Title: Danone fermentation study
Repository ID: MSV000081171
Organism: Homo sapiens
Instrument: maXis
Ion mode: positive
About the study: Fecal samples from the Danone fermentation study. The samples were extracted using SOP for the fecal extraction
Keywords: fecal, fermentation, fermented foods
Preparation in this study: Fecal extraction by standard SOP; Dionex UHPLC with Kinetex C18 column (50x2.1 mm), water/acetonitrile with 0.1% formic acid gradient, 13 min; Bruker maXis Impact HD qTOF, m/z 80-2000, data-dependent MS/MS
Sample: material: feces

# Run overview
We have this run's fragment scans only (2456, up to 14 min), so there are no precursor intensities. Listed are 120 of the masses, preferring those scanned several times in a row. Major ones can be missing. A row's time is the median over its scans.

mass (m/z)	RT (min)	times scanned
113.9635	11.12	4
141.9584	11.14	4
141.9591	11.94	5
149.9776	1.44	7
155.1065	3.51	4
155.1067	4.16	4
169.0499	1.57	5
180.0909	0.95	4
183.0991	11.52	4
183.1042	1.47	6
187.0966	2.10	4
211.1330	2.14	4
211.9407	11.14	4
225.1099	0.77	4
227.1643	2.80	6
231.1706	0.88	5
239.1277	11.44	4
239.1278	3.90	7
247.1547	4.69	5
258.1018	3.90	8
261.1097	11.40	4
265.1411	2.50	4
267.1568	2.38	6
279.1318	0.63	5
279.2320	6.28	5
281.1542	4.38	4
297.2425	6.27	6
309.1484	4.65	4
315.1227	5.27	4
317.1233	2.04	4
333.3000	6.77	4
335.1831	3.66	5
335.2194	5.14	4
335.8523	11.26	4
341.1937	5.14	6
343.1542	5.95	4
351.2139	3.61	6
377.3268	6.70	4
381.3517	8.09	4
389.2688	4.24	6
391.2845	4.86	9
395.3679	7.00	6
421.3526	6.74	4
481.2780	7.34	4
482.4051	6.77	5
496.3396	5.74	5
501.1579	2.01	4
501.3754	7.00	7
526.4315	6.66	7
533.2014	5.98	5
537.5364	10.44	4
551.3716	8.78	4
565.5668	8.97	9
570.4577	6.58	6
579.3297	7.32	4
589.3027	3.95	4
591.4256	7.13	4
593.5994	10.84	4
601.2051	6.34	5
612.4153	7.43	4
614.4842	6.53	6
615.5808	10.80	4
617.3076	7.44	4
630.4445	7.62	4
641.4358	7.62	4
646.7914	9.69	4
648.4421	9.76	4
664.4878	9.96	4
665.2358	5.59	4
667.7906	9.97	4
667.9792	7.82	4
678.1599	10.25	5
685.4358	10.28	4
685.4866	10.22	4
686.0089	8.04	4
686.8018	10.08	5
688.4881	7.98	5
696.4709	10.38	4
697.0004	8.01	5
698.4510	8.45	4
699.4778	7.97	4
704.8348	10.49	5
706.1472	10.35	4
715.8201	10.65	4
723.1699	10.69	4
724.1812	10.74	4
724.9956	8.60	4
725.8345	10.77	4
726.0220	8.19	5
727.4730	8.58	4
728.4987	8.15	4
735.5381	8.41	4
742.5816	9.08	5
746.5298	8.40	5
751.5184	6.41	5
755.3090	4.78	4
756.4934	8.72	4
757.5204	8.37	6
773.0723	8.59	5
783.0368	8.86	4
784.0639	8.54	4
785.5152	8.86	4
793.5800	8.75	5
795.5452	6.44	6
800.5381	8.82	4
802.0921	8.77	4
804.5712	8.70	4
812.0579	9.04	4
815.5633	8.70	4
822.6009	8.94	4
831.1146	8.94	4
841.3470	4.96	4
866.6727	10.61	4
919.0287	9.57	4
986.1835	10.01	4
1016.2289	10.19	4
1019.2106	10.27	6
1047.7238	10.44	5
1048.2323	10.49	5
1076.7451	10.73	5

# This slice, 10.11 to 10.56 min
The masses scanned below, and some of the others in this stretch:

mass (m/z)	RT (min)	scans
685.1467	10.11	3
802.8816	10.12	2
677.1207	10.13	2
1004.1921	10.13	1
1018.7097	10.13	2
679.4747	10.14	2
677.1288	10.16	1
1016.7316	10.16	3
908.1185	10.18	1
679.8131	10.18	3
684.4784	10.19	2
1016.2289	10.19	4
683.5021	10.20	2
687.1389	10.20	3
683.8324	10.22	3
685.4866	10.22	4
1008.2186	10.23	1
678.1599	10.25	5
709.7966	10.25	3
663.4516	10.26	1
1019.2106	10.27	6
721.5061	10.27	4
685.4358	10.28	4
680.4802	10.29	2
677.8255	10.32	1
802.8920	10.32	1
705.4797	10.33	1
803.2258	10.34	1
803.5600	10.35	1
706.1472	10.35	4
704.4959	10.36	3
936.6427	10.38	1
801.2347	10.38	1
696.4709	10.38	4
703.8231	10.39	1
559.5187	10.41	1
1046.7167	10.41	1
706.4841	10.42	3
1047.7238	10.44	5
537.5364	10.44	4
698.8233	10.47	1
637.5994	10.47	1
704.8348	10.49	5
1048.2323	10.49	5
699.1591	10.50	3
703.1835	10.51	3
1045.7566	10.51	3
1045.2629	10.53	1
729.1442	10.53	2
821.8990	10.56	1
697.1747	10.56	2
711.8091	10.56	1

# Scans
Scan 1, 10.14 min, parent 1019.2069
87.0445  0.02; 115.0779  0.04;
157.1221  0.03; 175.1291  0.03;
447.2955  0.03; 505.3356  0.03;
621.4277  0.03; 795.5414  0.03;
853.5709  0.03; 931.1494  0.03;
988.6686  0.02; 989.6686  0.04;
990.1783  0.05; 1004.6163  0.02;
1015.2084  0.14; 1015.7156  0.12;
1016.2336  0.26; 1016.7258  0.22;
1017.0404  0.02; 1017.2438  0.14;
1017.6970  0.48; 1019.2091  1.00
Fragments with one fitting formula: 157.1221 C9H17O2+, 87.0445 C4H7O2+.

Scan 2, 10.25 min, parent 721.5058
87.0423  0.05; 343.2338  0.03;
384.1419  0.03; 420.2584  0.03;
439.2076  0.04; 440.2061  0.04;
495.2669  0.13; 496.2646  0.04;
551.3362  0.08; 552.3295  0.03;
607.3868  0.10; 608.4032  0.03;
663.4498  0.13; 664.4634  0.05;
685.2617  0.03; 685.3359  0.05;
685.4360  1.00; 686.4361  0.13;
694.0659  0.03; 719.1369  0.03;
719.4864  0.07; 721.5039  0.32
Best ion formula, uncertain: C44H70N2O4P+. Another ion of the same compound would help confirm this. Some main peaks are unassigned, so the spectrum may be mixed.

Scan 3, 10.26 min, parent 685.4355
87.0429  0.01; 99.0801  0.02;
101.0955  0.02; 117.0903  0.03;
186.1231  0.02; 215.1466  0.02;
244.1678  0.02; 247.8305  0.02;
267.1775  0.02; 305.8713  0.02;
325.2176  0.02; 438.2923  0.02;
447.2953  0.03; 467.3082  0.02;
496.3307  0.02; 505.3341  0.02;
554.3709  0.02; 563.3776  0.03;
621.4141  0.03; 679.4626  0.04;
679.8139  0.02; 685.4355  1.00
Best ion formula, uncertain: C42H63NaO4P+. Another ion of the same compound would help confirm this.

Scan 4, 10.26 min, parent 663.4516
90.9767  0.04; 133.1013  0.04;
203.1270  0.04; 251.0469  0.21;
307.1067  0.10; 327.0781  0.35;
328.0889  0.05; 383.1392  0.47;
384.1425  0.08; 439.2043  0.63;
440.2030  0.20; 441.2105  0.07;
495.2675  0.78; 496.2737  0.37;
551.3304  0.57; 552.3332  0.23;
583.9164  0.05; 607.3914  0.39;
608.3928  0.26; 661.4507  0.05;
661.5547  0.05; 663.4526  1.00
[M+H]+ of C42H63O4P, probably Tris(2,4-di-tert-butylphenyl)phosphate, CC(C)(C)c1ccc(OP(=O)(Oc2ccc(C(C)(C)C)cc2C(C)(C)C)Oc2ccc(C(C)(C)C)cc2C(C)(C)C)c(C(C)(C)C)c1. Class: Organic phosphoric acids and derivatives.
Chance of each structure for C42H63O4P [M+H]+: Tris(2,4-di-tert-butylphenyl)phosphate, CC(C)(C)c1ccc(OP(=O)(Oc2ccc(C(C)(C)C)cc2C(C)(C)C)Oc2ccc(C(C)(C)C)cc2C(C)(C)C)c(C(C)(C)C)c1: 81%; something else: 19%
Peak formulas, by exact mass: 133.1013 C10H13+; 251.0469 C12H12O4P+; 327.0781 C18H16O4P+; 383.1392 C22H24O4P+; 439.2043 C26H32O4P+; 607.3914 C38H56O4P+

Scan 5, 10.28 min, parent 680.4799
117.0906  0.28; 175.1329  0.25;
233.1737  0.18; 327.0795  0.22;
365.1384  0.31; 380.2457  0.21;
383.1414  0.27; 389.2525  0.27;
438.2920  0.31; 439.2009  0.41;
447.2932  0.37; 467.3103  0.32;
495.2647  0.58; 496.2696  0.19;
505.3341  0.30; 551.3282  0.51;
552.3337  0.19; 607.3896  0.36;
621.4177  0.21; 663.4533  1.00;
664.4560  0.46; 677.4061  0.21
Elutes with scan 4, and together they fit one molecule, C42H63O4P, as [M+H]+ there and [M+NH4]+ here. The ion is then C42H67NO4P+.

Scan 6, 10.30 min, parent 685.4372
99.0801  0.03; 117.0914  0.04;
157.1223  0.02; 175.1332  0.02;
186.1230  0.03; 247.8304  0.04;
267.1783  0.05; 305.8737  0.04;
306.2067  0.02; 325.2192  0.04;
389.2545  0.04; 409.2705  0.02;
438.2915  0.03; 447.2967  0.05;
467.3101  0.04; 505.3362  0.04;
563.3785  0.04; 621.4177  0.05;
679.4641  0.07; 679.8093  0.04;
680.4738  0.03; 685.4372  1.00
Comes out with scan 4, and the two masses fit one molecule, C42H63O4P, as [M+H]+ there and [M+Na]+ here. The ion is then C42H63NaO4P+.

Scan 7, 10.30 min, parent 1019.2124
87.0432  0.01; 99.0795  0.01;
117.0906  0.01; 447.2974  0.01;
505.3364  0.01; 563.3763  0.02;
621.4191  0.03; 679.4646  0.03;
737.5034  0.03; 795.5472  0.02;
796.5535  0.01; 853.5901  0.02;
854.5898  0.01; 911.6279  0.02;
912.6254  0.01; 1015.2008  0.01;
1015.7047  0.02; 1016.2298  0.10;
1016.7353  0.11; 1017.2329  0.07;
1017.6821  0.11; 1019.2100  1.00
Fragments with one fitting formula: 117.0906 C6H13O2+, 87.0432 C4H7O2+.

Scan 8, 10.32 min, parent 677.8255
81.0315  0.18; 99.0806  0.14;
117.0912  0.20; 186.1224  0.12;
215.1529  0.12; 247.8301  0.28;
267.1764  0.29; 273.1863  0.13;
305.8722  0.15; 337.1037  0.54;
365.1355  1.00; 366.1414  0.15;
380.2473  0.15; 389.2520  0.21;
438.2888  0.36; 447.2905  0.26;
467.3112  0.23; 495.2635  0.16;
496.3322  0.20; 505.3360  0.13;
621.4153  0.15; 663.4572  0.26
Fragments with one fitting formula: 117.0912 C6H13O2+, 99.0806 C6H11O+.

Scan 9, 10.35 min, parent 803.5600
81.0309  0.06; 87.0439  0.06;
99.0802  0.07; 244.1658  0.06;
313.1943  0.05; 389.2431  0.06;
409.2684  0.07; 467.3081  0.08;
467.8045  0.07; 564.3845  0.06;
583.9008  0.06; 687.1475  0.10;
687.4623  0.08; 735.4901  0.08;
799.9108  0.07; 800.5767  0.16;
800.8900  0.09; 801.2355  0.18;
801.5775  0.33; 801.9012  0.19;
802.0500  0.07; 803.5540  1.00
Fragments with one fitting formula: 99.0802 C6H11O+, 87.0439 C4H7O2+.

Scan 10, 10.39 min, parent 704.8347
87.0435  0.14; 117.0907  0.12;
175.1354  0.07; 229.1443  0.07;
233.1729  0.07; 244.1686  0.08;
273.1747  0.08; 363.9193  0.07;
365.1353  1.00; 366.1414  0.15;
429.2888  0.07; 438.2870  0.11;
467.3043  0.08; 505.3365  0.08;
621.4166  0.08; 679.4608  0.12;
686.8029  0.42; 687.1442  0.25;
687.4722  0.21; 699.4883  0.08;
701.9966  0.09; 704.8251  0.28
Fragments with one fitting formula: 117.0907 C6H13O2+, 87.0435 C4H7O2+.

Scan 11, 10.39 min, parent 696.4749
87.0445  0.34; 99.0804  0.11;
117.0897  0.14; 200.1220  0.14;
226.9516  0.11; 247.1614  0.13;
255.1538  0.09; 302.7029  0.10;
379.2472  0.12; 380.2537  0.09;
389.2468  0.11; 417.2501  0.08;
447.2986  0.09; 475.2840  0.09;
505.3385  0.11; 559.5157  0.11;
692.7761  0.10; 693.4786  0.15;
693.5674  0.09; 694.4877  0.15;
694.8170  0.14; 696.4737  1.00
Fragments with one fitting formula: 99.0804 C6H11O+, 87.0445 C4H7O2+.

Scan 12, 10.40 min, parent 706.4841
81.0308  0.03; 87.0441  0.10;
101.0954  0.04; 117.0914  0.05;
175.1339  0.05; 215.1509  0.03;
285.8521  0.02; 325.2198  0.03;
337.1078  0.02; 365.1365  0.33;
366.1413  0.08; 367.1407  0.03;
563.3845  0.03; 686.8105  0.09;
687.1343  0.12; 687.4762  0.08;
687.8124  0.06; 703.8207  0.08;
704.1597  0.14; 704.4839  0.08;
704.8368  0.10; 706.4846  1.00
Fragments with one fitting formula: 117.0914 C6H13O2+, 87.0441 C4H7O2+.

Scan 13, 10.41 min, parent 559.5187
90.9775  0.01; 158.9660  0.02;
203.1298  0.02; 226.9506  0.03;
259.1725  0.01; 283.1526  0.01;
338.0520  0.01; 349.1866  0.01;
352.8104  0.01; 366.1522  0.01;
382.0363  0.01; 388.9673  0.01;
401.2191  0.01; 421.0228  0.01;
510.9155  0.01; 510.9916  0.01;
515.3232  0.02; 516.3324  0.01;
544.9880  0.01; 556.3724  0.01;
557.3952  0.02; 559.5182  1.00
Best ion formula, uncertain: C34H68N2NaO2+. Another ion of the same compound would help confirm this.

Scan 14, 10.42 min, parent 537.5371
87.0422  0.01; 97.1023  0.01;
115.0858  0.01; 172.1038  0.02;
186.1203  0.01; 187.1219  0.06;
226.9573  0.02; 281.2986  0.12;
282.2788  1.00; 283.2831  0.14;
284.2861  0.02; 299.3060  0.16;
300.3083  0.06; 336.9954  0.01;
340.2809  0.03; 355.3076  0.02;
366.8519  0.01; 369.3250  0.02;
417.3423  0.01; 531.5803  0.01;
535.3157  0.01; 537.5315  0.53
Tentatively N-[2-(hexadecanoylamino)ethyl]hexadecanamide, CCCCCCCCCCCCCCCC(=O)NCCNC(=O)CCCCCCCCCCCCCCC or a related isomer (C34H68N2O2, [M+H]+). This scan alone may not settle the call.
Peak formulas, by exact mass: 282.2788 C18H36NO+; 299.3060 C18H39N2O+; 537.5315 C34H69N2O2+ precursor

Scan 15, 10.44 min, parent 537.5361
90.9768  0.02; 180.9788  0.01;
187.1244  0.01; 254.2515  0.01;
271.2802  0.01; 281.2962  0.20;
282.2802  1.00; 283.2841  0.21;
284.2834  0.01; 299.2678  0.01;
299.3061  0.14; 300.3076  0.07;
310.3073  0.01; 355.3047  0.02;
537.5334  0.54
The ion is C34H69N2O2+. This scan alone may not settle the call.

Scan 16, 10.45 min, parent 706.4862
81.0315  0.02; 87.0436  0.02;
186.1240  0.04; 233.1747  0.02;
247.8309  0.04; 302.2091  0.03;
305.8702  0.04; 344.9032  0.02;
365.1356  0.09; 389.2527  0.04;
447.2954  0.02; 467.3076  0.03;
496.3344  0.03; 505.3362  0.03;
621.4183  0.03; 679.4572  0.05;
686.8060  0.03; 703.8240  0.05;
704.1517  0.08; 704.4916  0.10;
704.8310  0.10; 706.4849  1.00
Fragments with one fitting formula: 87.0436 C4H7O2+.

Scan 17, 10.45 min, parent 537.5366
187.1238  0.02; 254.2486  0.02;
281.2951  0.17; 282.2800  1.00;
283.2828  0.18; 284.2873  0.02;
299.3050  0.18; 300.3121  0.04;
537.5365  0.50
The ion is C34H69N2O2+. This scan alone may not settle the call.

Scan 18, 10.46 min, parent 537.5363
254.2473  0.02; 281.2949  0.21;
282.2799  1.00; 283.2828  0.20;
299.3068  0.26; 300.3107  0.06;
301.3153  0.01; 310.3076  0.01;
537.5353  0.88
The ion is C34H69N2O2+.

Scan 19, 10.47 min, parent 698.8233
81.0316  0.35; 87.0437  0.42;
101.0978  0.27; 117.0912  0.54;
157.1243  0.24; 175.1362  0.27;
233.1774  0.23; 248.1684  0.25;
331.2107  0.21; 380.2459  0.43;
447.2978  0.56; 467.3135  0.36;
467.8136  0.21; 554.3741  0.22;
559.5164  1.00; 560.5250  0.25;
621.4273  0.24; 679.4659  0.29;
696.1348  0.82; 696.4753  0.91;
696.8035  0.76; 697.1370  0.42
Fragments with one fitting formula: 117.0912 C6H13O2+, 87.0437 C4H7O2+.

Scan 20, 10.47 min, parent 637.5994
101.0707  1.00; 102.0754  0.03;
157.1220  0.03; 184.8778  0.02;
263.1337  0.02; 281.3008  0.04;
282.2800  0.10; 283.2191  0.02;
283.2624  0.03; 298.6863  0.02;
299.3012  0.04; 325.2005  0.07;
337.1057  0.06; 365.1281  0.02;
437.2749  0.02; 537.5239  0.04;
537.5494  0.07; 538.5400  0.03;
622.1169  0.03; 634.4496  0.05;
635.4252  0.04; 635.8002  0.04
Likely inorganic or metal-containing ion. This scan alone may not settle the call.

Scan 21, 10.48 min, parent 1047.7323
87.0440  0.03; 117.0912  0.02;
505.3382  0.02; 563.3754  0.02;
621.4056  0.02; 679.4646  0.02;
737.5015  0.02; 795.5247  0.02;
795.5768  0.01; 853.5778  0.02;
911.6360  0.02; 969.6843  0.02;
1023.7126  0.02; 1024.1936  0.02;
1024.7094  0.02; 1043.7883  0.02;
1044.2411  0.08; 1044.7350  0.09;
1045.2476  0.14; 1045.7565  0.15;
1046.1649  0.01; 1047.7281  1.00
Neutral losses: C6H6 to 969.6843. Fragments with one fitting formula: 117.0912 C6H13O2+, 87.0440 C4H7O2+.

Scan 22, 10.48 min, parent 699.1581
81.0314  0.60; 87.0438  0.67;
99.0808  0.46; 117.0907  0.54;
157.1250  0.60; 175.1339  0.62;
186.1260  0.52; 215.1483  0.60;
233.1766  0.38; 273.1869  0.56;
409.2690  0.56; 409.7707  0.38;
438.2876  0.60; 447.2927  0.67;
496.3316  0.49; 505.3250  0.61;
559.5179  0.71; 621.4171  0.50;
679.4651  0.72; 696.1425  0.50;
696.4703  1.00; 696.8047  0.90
Fragments with one fitting formula: 117.0907 C6H13O2+, 99.0808 C6H11O+, 87.0438 C4H7O2+.

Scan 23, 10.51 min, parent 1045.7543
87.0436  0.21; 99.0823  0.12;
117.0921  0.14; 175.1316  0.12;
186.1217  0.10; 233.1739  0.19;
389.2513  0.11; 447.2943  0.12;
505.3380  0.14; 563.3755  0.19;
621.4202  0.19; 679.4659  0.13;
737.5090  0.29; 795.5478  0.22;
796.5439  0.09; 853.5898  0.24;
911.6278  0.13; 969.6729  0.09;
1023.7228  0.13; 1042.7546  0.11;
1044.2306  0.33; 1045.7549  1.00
Fragments with one fitting formula: 87.0436 C4H7O2+.

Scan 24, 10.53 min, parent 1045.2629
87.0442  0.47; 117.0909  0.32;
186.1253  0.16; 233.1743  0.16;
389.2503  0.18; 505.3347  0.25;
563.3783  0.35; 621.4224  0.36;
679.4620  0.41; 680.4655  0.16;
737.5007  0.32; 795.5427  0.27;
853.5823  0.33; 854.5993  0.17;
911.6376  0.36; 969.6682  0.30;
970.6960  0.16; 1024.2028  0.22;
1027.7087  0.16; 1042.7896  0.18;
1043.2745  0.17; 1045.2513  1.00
Fragments with one fitting formula: 117.0909 C6H13O2+, 87.0442 C4H7O2+.

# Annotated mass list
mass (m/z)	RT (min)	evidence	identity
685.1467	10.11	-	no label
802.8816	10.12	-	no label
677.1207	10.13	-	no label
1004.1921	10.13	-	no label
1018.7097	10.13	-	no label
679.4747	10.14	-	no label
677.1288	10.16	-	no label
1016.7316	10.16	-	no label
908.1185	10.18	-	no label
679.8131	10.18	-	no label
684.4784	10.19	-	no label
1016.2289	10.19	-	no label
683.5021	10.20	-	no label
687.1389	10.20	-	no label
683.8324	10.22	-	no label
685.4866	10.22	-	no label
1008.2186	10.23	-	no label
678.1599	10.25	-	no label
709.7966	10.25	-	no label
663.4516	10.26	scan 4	likely Tris(2,4-di-tert-butylphenyl)phosphate, C42H63O4P [M+H]+, usually a lab contaminant
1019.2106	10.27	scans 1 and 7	no label
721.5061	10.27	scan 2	tentatively C44H70N2O4P+ (the spectrum may be mixed)
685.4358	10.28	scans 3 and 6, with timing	probably [M+Na]+ of the molecule that gives 663.4516 (likely Tris(2,4-di-tert-butylphenyl)phosphate), usually a lab contaminant
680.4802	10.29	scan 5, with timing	probably [M+NH4]+ of the molecule that gives 663.4516 (likely Tris(2,4-di-tert-butylphenyl)phosphate), usually a lab contaminant
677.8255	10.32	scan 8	no label
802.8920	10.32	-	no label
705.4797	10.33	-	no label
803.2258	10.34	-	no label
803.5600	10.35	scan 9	no label
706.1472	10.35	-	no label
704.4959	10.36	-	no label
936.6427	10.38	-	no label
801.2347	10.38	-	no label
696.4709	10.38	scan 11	no label
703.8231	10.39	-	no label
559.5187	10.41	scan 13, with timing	probably [M+Na]+ of the molecule that gives 537.5364 (tentatively N-[2-(hexadecanoylamino)ethyl]hexadecanamide or an isomer), usually a lab contaminant
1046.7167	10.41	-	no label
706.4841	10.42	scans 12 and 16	no label
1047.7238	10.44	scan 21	no label
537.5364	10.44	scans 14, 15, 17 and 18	tentatively N-[2-(hexadecanoylamino)ethyl]hexadecanamide or an isomer, C34H68N2O2 [M+H]+, usually a lab contaminant
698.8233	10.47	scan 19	no label
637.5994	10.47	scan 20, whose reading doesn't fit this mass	no label
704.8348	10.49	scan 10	no label
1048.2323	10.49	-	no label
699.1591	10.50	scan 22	no label
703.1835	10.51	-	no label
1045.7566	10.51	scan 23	no label
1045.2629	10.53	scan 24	no label
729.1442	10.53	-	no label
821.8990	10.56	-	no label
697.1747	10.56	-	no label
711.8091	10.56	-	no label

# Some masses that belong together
- At 10.26 min, 3 masses probably come from one molecule, likely Tris(2,4-di-tert-butylphenyl)phosphate (C42H63O4P), usually a lab contaminant: 663.4516 [M+H]+, 685.4358 [M+Na]+ and 680.4802 [M+NH4]+.
- At 10.44 min, 2 masses probably come from one molecule, tentatively N-[2-(hexadecanoylamino)ethyl]hexadecanamide or an isomer (C34H68N2O2), usually a lab contaminant: 537.5364 [M+H]+ and 559.5187 [M+Na]+.